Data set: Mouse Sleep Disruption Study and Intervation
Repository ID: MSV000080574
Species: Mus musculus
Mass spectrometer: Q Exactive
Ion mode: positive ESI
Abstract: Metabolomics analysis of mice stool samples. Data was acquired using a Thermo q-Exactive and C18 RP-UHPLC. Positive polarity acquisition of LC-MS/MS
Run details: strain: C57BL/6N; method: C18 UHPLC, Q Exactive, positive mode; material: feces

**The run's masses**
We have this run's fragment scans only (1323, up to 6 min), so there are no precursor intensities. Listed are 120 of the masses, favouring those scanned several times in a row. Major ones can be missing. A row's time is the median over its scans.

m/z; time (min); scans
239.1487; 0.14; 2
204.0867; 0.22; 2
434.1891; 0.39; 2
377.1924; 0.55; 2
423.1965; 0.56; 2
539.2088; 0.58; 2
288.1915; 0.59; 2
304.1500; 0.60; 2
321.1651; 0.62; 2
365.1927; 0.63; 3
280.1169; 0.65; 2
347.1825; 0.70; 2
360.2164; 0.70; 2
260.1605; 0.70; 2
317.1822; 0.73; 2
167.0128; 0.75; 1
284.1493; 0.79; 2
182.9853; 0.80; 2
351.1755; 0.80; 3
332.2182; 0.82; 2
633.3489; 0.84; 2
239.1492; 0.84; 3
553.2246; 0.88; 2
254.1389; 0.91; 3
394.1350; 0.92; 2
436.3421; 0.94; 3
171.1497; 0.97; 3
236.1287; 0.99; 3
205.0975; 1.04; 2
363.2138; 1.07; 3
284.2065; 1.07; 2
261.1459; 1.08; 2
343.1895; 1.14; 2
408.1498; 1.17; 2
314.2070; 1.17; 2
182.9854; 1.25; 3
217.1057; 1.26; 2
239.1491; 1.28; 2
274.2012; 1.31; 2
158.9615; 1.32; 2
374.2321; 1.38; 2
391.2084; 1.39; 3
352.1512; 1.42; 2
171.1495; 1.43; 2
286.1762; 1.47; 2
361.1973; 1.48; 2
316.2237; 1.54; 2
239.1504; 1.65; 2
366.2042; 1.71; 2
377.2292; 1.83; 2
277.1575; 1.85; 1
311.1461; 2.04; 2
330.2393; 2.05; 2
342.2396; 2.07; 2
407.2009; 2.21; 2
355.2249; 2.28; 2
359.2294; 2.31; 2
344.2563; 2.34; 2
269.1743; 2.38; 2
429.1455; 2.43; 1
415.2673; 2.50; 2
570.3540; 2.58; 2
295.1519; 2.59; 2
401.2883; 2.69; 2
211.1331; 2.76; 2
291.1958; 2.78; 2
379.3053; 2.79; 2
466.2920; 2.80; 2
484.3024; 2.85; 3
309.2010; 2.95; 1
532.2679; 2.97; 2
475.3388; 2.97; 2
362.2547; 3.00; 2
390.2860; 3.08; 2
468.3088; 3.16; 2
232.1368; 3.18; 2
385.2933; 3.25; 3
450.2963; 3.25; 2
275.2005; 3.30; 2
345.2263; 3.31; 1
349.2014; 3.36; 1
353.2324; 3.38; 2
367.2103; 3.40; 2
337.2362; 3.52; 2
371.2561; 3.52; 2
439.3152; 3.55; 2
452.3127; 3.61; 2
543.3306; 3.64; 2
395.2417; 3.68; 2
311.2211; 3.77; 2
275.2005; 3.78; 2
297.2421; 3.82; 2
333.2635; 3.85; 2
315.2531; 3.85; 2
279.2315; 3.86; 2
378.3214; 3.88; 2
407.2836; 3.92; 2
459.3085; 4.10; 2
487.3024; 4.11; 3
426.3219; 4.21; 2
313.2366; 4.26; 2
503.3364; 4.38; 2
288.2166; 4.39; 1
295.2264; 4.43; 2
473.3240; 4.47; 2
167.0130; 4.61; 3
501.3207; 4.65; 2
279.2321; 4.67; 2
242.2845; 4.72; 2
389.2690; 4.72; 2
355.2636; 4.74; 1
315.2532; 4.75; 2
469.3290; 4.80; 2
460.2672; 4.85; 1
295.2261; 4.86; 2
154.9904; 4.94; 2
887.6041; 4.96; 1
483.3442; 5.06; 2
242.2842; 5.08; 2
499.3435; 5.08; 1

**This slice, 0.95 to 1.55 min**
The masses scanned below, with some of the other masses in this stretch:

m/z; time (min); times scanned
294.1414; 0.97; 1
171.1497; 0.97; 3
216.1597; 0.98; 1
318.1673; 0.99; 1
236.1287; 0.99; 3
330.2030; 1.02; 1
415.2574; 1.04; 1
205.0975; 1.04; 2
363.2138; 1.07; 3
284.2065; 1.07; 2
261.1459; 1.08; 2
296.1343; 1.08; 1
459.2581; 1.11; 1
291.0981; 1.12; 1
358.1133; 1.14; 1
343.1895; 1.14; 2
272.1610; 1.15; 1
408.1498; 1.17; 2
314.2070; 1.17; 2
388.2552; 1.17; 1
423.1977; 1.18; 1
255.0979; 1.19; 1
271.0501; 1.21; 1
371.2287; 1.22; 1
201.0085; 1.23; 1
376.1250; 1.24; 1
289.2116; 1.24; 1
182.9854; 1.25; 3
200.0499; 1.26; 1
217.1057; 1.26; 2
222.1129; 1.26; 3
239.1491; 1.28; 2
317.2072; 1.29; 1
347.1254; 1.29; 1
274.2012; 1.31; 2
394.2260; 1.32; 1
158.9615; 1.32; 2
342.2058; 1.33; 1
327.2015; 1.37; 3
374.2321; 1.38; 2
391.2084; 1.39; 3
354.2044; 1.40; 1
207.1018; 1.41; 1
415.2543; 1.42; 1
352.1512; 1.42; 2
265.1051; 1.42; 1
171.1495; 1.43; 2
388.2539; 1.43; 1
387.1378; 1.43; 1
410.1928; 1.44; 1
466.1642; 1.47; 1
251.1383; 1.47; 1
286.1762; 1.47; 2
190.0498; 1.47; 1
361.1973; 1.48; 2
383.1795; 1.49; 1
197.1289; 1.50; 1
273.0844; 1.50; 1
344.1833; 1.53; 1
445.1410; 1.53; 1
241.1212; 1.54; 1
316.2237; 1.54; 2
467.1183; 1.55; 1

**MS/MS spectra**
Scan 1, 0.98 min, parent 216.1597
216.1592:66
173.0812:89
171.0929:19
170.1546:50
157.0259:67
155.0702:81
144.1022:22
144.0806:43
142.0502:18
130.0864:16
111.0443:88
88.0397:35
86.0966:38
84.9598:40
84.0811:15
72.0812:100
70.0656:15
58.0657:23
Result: Ion formula C11H22NO3+; adduct and structure open. (p = 0.98).
Peaks: 216.1592 C11H22NO3+ (precursor) | 170.1546 C10H20NO+ | 144.1022 C7H14NO2+ | 130.0864 C6H12NO2+ | 111.0443 C6H7O2+ | 88.0397 C3H6NO2+ | 86.0966 C5H12N+ | 84.0811 C5H10N+ | 72.0812 C4H10N+ | 70.0656 C4H8N+ | 58.0657 C3H8N+

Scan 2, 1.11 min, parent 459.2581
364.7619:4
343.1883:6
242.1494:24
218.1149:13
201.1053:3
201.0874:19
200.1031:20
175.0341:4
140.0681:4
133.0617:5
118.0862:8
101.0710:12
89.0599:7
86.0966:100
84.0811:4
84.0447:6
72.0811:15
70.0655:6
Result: Ion C19H35N6O7+, likely [M+H]+ of C19H34N6O7; structure open. (p = 0.94).
Peaks: 242.1494 C11H20N3O3+ | 201.0874 C8H13N2O4+ | 200.1031 C8H14N3O3+ | 133.0617 C4H9N2O3+ | 118.0862 C5H12NO2+ | 101.0710 C4H9N2O+ | 89.0599 C4H9O2+ | 86.0966 C5H12N+ | 84.0447 C4H6NO+ | 72.0811 C4H10N+ | 70.0655 C4H8N+
Chance of each structure for C19H34N6O7 [M+H]+: 0.09 CCC(C)C(N)C(=O)NC(CCC(N)=O)C(=O)NC(CCC(N)=O)C(=O)NC(C)C(=O)O (in silico) | 0.04 CC(C)CC(N)C(=O)NC(CCC(N)=O)C(=O)NC(CCC(N)=O)C(=O)NC(C)C(=O)O (in silico) | 0.87 none of these

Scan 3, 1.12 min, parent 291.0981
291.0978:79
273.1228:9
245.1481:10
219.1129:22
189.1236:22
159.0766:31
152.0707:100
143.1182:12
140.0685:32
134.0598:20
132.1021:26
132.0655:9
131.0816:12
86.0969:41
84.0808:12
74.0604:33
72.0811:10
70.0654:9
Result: Best ion formula, uncertain: C14H15N2O5+. (p = 0.53).
Peaks: 291.0978 C14H15N2O5+ (precursor) | 219.1129 C12H15N2O2+ | 159.0766 C6H11N2O3+ | 152.0707 C8H10NO2+ | 134.0598 C8H8NO+ | 132.0655 C5H10NO3+ | 84.0808 C5H10N+ | 74.0604 C3H8NO+ | 72.0811 C4H10N+ | 70.0654 C4H8N+

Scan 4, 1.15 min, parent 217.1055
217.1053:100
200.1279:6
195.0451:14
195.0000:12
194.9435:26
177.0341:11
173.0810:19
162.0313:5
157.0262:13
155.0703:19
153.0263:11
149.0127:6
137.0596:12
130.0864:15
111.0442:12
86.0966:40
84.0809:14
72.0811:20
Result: Best ion formula, uncertain: C9H14N4NaO+. This scan alone may not settle the call.

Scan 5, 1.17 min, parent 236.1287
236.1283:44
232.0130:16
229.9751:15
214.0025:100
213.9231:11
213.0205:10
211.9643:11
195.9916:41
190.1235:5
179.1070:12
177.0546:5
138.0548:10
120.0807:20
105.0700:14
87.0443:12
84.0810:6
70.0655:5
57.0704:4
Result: Ion C13H18NO3+, likely [M+H]+ of C13H17NO3; structure open. Some main peaks are unassigned, so the spectrum may be mixed.

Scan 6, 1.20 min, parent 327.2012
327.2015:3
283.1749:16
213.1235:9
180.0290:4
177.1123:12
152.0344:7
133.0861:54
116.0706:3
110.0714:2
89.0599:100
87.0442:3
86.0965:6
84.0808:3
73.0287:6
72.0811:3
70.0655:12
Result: Fragments with one fitting formula: 133.0861 C6H13O3+, 89.0599 C4H9O2+, 86.0965 C5H12N+, 73.0287 C3H5O2+, 70.0655 C4H8N+. Often a marker: 133.0861 (polyethylene glycol unit), 89.0599 (polyethylene glycol unit); isomers are possible. No confident formula. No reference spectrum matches.

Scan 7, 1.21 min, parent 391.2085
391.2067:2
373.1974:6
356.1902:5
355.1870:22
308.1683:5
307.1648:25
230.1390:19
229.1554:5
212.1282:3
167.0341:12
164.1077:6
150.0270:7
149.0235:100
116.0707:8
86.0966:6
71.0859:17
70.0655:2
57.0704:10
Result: Precursor loses 2 H2O to 355.1870. Fragments with one fitting formula: 164.1077 C10H14NO+, 116.0707 C5H10NO2+, 86.0966 C5H12N+, 71.0859 C5H11+, 57.0704 C4H9+. No confident formula. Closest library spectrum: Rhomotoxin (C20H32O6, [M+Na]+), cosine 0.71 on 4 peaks; too weak to name it.

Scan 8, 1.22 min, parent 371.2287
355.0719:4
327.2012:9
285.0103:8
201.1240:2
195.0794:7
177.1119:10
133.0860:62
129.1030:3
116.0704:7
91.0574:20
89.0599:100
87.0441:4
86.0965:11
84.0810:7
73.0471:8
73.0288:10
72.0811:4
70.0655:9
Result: Fragments with one fitting formula: 133.0860 C6H13O3+, 116.0704 C5H10NO2+, 89.0599 C4H9O2+, 86.0965 C5H12N+, 84.0810 C5H10N+, 73.0288 C3H5O2+, 70.0655 C4H8N+. Often a marker: 133.0860 (polyethylene glycol unit), 89.0599 (polyethylene glycol unit); isomers are possible. Candidate ion formulas, none certain: C17H31N4O5+, score 0.16. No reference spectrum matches.

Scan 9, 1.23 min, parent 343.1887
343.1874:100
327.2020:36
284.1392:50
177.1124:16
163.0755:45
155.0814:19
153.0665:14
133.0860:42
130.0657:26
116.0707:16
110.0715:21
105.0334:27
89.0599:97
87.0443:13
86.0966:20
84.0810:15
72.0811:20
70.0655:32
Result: Ion C17H23N6O2+, likely [M+H]+ of C17H22N6O2; structure open. This scan alone may not settle the call. (p = 0.85).
Peaks: 343.1874 C17H23N6O2+ (precursor) | 284.1392 C16H18N3O2+ | 163.0755 C10H11O2+ | 155.0814 C7H11N2O2+ | 153.0665 C7H9N2O2+ | 130.0657 C9H8N+ | 116.0707 C5H10NO2+ | 110.0715 C5H8N3+ | 105.0334 C7H5O+ | 87.0443 C4H7O2+ | 86.0966 C5H12N+ | 84.0810 C5H10N+ | 72.0811 C4H10N+ | 70.0655 C4H8N+
Chance of each structure for C17H22N6O2 [M+H]+: 0.40 NC(N)=NCCCC1NC(=O)C(Cc2c[nH]c3ccccc23)NC1=O | 0.60 none of these

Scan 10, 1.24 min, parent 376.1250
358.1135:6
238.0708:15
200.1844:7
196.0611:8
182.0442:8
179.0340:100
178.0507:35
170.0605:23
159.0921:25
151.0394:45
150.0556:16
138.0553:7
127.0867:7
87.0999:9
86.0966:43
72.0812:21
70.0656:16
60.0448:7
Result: Ion C15H22NO10+, likely [M+H]+ of C15H21NO10; structure open. (p = 0.93).
Peaks: 358.1135 C15H20NO9+ | 238.0708 C11H12NO5+ | 196.0611 C9H10NO4+ | 182.0442 C8H8NO4+ | 179.0340 C9H7O4+ | 178.0507 C9H8NO3+ | 170.0605 C11H8NO+ | 151.0394 C8H7O3+ | 150.0556 C8H8NO2+ | 138.0553 C7H8NO2+ | 86.0966 C5H12N+ | 72.0812 C4H10N+ | 70.0656 C4H8N+ | 60.0448 C2H6NO+

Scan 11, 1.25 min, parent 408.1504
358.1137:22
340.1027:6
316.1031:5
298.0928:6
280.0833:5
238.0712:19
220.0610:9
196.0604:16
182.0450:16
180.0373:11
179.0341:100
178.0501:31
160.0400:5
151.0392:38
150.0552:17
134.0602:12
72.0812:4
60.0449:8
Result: Ion formula C16H26NO11+; adduct and structure open. (p = 0.99).
Peaks: 358.1137 C15H20NO9+ | 340.1027 C15H18NO8+ | 316.1031 C13H18NO8+ | 298.0928 C13H16NO7+ | 280.0833 C13H14NO6+ | 220.0610 C11H10NO4+ | 196.0604 C9H10NO4+ | 182.0450 C8H8NO4+ | 179.0341 C9H7O4+ | 178.0501 C9H8NO3+ | 160.0400 C9H6NO2+ | 151.0392 C8H7O3+ | 150.0552 C8H8NO2+ | 134.0602 C8H8NO+ | 72.0812 C4H10N+ | 60.0449 C2H6NO+

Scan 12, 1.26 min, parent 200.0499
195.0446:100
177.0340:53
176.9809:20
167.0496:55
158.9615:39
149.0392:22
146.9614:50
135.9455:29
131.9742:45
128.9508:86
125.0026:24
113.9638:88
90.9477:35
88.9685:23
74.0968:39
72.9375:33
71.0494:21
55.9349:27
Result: Fragments with one fitting formula: 71.0494 C4H7O+. No confident formula. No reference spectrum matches.

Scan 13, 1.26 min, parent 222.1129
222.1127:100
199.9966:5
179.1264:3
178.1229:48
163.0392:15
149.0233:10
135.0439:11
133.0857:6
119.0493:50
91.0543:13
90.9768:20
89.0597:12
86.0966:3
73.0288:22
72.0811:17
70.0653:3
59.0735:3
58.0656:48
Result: Best ion formula, uncertain: C12H16NO3+. (p = 0.61).
Peaks: 222.1127 C12H16NO3+ (precursor) | 178.1229 C11H16NO+ | 163.0392 C9H7O3+ | 149.0233 C8H5O3+ | 135.0439 C8H7O2+ | 119.0493 C8H7O+ | 91.0543 C7H7+ | 86.0966 C5H12N+ | 73.0288 C3H5O2+ | 72.0811 C4H10N+ | 70.0653 C4H8N+ | 58.0656 C3H8N+

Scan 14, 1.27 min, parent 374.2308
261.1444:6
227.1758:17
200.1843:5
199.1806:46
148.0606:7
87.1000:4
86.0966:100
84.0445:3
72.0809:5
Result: [M+H]+ of C17H31N3O6; a weak lead is Ile-Ile-Glu, CCC(C)C(N)C(=O)NC(C(=O)NC(CCC(=O)O)C(=O)O)C(C)CC or something close to it. (p = 0.51).
Peaks: 261.1444 C11H21N2O5+ | 227.1758 C12H23N2O2+ | 199.1806 C11H23N2O+ | 148.0606 C5H10NO4+ | 86.0966 C5H12N+ | 72.0809 C4H10N+
Chance of each structure for C17H31N3O6 [M+H]+: 0.17 Ile-Ile-Glu, CCC(C)C(N)C(=O)NC(C(=O)NC(CCC(=O)O)C(=O)O)C(C)CC | 0.10 Leu-Leu-Glu, CC(C)CC(N)C(=O)NC(CC(C)C)C(=O)NC(CCC(=O)O)C(=O)O | 0.07 Ile-Leu-Glu, CCC(C)C(N)C(=O)NC(CC(C)C)C(=O)NC(CCC(=O)O)C(=O)O | 0.05 Leu-Ile-Glu, CCC(C)C(NC(=O)C(N)CC(C)C)C(=O)NC(CCC(=O)O)C(=O)O | 0.61 none of these

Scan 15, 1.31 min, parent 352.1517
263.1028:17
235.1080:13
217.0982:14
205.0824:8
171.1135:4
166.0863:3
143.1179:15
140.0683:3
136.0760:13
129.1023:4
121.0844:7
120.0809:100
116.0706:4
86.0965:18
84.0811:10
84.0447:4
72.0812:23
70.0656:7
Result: [M+H]+ of C16H21N3O6; probably Phe-Asp-Ala, CC(NC(=O)C(CC(=O)O)NC(=O)C(N)Cc1ccccc1)C(=O)O or a near isomer. (p = 0.72).
Peaks: 263.1028 C13H15N2O4+ | 235.1080 C12H15N2O3+ | 217.0982 C12H13N2O2+ | 205.0824 C7H13N2O5+ | 171.1135 C8H15N2O2+ | 143.1179 C7H15N2O+ | 136.0760 C8H10NO+ | 129.1023 C6H13N2O+ | 120.0809 C8H10N+ | 116.0706 C5H10NO2+ | 86.0965 C5H12N+ | 84.0811 C5H10N+ | 72.0812 C4H10N+ | 70.0656 C4H8N+

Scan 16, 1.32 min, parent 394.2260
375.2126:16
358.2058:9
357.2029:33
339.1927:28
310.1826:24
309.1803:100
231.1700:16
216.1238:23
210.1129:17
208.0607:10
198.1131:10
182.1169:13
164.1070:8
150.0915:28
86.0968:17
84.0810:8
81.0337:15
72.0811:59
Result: Fragments with one fitting formula: 150.0915 C9H12NO+, 86.0968 C5H12N+, 84.0810 C5H10N+, 81.0337 C5H5O+, 72.0811 C4H10N+. Often a marker: 86.0968 (leucine or isoleucine immonium); isomers are possible. No confident formula. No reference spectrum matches.

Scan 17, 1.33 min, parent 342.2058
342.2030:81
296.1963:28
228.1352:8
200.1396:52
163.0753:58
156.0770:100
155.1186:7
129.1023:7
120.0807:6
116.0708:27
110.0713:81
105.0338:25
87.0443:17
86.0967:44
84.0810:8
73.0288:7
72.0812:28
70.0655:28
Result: Fragments with one fitting formula: 155.1186 C8H15N2O+, 120.0807 C8H10N+, 116.0708 C5H10NO2+, 110.0713 C5H8N3+, 87.0443 C4H7O2+, 86.0967 C5H12N+, 84.0810 C5H10N+, 73.0288 C3H5O2+, 72.0812 C4H10N+, 70.0655 C4H8N+. Often a marker: 110.0713 (histidine immonium), 86.0967 (leucine or isoleucine immonium), 70.0655 (proline immonium); isomers are possible. No confident formula. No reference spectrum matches.

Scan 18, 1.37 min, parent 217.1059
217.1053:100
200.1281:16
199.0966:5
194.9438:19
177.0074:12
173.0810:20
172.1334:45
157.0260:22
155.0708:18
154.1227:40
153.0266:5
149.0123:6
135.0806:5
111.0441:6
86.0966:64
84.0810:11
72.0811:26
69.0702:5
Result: Fragments with one fitting formula: 155.0708 C8H11O3+, 86.0966 C5H12N+, 84.0810 C5H10N+, 72.0811 C4H10N+, 69.0702 C5H9+. Often a marker: 86.0966 (leucine or isoleucine immonium), 84.0810 (lysine or pipecolate immonium); isomers are possible. No confident formula. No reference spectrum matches.

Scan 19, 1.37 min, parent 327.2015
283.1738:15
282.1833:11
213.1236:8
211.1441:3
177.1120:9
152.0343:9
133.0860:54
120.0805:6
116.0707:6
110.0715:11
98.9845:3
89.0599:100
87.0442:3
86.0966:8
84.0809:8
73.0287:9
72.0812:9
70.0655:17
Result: Fragments with one fitting formula: 133.0860 C6H13O3+, 120.0805 C8H10N+, 116.0707 C5H10NO2+, 89.0599 C4H9O2+, 86.0966 C5H12N+, 84.0809 C5H10N+, 73.0287 C3H5O2+, 72.0812 C4H10N+, 70.0655 C4H8N+. Often a marker: 133.0860 (polyethylene glycol unit), 89.0599 (polyethylene glycol unit), 70.0655 (proline immonium); isomers are possible. No confident formula. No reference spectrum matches.

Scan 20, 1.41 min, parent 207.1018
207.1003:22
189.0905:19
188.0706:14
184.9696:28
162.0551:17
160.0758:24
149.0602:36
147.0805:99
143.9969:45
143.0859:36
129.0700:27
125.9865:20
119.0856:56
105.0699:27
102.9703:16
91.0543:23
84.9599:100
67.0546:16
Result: Best ion formula, uncertain: C12H15O3+. (p = 0.76).
Peaks: 207.1003 C12H15O3+ (precursor) | 189.0905 C12H13O2+ | 149.0602 C9H9O2+ | 147.0805 C10H11O+ | 143.0859 C11H11+ | 129.0700 C10H9+ | 119.0856 C9H11+ | 105.0699 C8H9+ | 91.0543 C7H7+ | 67.0546 C5H7+
Chance of each structure for C12H14O3 [M+H]+: 0.08 CC(=O)C=CC=CC=CC1CCC(=O)O1 (in silico) | 0.07 1,3a,4,6,7,8a,9,9a-octahydroazuleno[6,7-b]furan-2,8-dione, O=C1CC2CC3C(=O)CCC3=CCC2O1 | 0.03 3a,4,5,6,9,10-hexahydro-1H-benzo[d][1]benzofuran-2,8-dione, O=C1C=C2CCCC3OC(=O)CC23CC1 | 0.82 none of these

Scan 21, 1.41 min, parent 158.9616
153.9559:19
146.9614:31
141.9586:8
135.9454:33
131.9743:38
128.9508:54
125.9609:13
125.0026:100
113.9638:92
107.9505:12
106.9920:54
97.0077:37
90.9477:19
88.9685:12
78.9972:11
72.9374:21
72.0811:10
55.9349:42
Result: Likely salt cluster ion. (p = 0.80)

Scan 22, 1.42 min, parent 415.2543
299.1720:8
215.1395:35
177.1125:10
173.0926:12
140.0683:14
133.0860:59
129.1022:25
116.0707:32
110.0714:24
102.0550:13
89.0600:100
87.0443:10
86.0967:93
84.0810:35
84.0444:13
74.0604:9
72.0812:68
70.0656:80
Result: Fragments with one fitting formula: 133.0860 C6H13O3+, 116.0707 C5H10NO2+, 110.0714 C5H8N3+, 102.0550 C4H8NO2+, 89.0600 C4H9O2+, 87.0443 C4H7O2+, 86.0967 C5H12N+, 84.0810 C5H10N+, 84.0444 C4H6NO+, 74.0604 C3H8NO+, 72.0812 C4H10N+, 70.0656 C4H8N+. Often a marker: 133.0860 (polyethylene glycol unit), 110.0714 (histidine immonium), 89.0600 (polyethylene glycol unit); isomers are possible. No confident formula. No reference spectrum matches.

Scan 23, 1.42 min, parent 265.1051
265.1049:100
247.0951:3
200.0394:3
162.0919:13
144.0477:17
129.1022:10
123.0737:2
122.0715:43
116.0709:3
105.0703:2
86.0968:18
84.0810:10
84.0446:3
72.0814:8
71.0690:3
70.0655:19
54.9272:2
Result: Fragments with one fitting formula: 116.0709 C5H10NO2+, 105.0703 C8H9+, 86.0968 C5H12N+, 84.0810 C5H10N+, 84.0446 C4H6NO+, 72.0814 C4H10N+, 70.0655 C4H8N+. Often a marker: 86.0968 (leucine or isoleucine immonium), 84.0810 (lysine or pipecolate immonium), 70.0655 (proline immonium); isomers are possible. No confident formula. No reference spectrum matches.

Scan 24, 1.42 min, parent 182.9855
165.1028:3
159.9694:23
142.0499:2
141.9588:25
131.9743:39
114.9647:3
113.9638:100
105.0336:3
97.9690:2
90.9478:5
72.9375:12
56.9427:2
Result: Likely inorganic or metal-containing ion. (p = 0.80)

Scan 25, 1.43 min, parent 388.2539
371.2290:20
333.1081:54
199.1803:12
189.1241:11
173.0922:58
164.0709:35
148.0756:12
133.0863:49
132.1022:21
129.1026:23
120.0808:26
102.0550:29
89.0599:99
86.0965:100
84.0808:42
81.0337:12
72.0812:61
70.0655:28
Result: Ion formula C16H38NO9+; adduct and structure open. This scan alone may not settle the call. (p = 0.94).
Peaks: 371.2290 C16H35O9+ | 164.0709 C9H10NO2+ | 133.0863 C6H13O3+ | 89.0599 C4H9O2+ | 81.0337 C5H5O+

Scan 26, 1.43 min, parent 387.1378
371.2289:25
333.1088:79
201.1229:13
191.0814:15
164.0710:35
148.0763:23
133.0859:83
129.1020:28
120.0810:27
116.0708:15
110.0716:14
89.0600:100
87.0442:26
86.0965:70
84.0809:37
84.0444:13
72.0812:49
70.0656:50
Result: Fragments with one fitting formula: 120.0810 C8H10N+, 116.0708 C5H10NO2+, 89.0600 C4H9O2+, 87.0442 C4H7O2+, 86.0965 C5H12N+, 84.0809 C5H10N+, 84.0444 C4H6NO+, 72.0812 C4H10N+, 70.0656 C4H8N+. Often a marker: 120.0810 (phenylalanine immonium), 89.0600 (polyethylene glycol unit), 86.0965 (leucine or isoleucine immonium); isomers are possible. No confident formula. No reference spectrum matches.

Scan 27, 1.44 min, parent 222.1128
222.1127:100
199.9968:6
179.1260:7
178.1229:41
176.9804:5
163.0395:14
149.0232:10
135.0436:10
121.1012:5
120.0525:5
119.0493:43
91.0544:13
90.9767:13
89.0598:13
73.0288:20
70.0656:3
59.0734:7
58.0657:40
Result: Best ion formula, uncertain: C12H16NO3+. (p = 0.61).
Peaks: 222.1127 C12H16NO3+ (precursor) | 178.1229 C11H16NO+ | 163.0395 C9H7O3+ | 149.0232 C8H5O3+ | 135.0436 C8H7O2+ | 121.1012 C9H13+ | 119.0493 C8H7O+ | 91.0544 C7H7+ | 73.0288 C3H5O2+ | 70.0656 C4H8N+ | 58.0657 C3H8N+

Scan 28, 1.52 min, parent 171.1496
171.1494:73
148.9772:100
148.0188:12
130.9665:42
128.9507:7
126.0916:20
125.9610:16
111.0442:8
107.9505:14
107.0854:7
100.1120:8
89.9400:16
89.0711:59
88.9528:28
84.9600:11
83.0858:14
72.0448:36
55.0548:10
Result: Best ion formula, uncertain: C9H19N2O+. Some main peaks are unassigned, so the spectrum may be mixed.

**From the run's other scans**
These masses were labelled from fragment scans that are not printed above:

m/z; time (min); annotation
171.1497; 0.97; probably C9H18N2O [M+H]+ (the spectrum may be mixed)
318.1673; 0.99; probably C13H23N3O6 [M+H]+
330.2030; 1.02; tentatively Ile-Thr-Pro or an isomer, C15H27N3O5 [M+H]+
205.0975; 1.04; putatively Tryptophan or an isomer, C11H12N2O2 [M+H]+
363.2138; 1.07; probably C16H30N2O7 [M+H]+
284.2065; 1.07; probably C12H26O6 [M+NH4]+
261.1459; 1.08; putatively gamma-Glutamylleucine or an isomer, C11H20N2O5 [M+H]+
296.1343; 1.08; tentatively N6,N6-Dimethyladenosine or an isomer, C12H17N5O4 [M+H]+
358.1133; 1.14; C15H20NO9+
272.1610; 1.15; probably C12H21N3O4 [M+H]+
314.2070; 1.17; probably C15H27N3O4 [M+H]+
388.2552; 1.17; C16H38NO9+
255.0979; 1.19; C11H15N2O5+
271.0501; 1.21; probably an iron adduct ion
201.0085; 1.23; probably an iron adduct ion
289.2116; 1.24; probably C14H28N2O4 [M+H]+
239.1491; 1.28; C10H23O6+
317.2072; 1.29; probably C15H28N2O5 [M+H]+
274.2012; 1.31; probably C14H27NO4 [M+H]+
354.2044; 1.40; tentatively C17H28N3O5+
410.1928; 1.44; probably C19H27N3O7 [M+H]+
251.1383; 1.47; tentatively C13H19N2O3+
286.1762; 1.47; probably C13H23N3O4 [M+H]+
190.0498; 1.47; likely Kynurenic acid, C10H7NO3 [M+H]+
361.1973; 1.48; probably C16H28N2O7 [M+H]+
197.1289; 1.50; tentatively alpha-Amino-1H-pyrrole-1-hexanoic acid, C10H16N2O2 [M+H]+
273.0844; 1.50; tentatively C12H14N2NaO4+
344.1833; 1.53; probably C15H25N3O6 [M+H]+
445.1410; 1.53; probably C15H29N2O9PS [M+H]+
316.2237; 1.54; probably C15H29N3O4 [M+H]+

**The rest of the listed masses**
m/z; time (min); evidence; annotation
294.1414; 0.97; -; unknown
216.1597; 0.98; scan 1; C11H22NO3+
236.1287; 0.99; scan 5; probably C13H17NO3 [M+H]+ (the spectrum may be mixed)
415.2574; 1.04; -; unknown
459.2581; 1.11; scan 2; probably C19H34N6O7 [M+H]+
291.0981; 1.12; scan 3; tentatively C14H15N2O5+
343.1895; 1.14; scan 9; probably C17H22N6O2 [M+H]+
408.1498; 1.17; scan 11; C16H26NO11+
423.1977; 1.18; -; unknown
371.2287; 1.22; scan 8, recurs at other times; unknown (perhaps background, or a peak's tail)
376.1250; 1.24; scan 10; probably C15H21NO10 [M+H]+
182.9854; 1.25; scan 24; probably an inorganic or metal-containing ion
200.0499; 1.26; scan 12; unknown
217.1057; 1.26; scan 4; tentatively C9H14N4NaO+
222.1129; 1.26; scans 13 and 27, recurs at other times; tentatively C12H16NO3+ (perhaps background, or a peak's tail)
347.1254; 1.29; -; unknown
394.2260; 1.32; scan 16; unknown
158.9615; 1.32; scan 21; probably a salt cluster ion
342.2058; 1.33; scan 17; unknown
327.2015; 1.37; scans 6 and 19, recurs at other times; unknown (perhaps background, or a peak's tail)
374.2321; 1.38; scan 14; tentatively Ile-Ile-Glu or an isomer, C17H31N3O6 [M+H]+
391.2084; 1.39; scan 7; unknown
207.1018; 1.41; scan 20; tentatively C12H15O3+
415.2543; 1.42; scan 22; unknown
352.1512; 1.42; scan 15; likely Phe-Asp-Ala or an isomer, C16H21N3O6 [M+H]+
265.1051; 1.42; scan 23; unknown
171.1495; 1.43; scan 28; tentatively C9H19N2O+ (the spectrum may be mixed)
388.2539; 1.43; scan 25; probably C16H38NO9+
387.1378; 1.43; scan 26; unknown
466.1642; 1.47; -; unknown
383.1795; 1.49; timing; probably [M+Na]+ of the molecule that gives 361.1973 (C16H28N2O7)
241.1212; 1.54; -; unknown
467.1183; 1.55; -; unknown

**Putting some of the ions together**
- At 1.48 min, 2 masses probably come from one molecule, C16H28N2O7: 361.1973 [M+H]+ and 383.1795 [M+Na]+.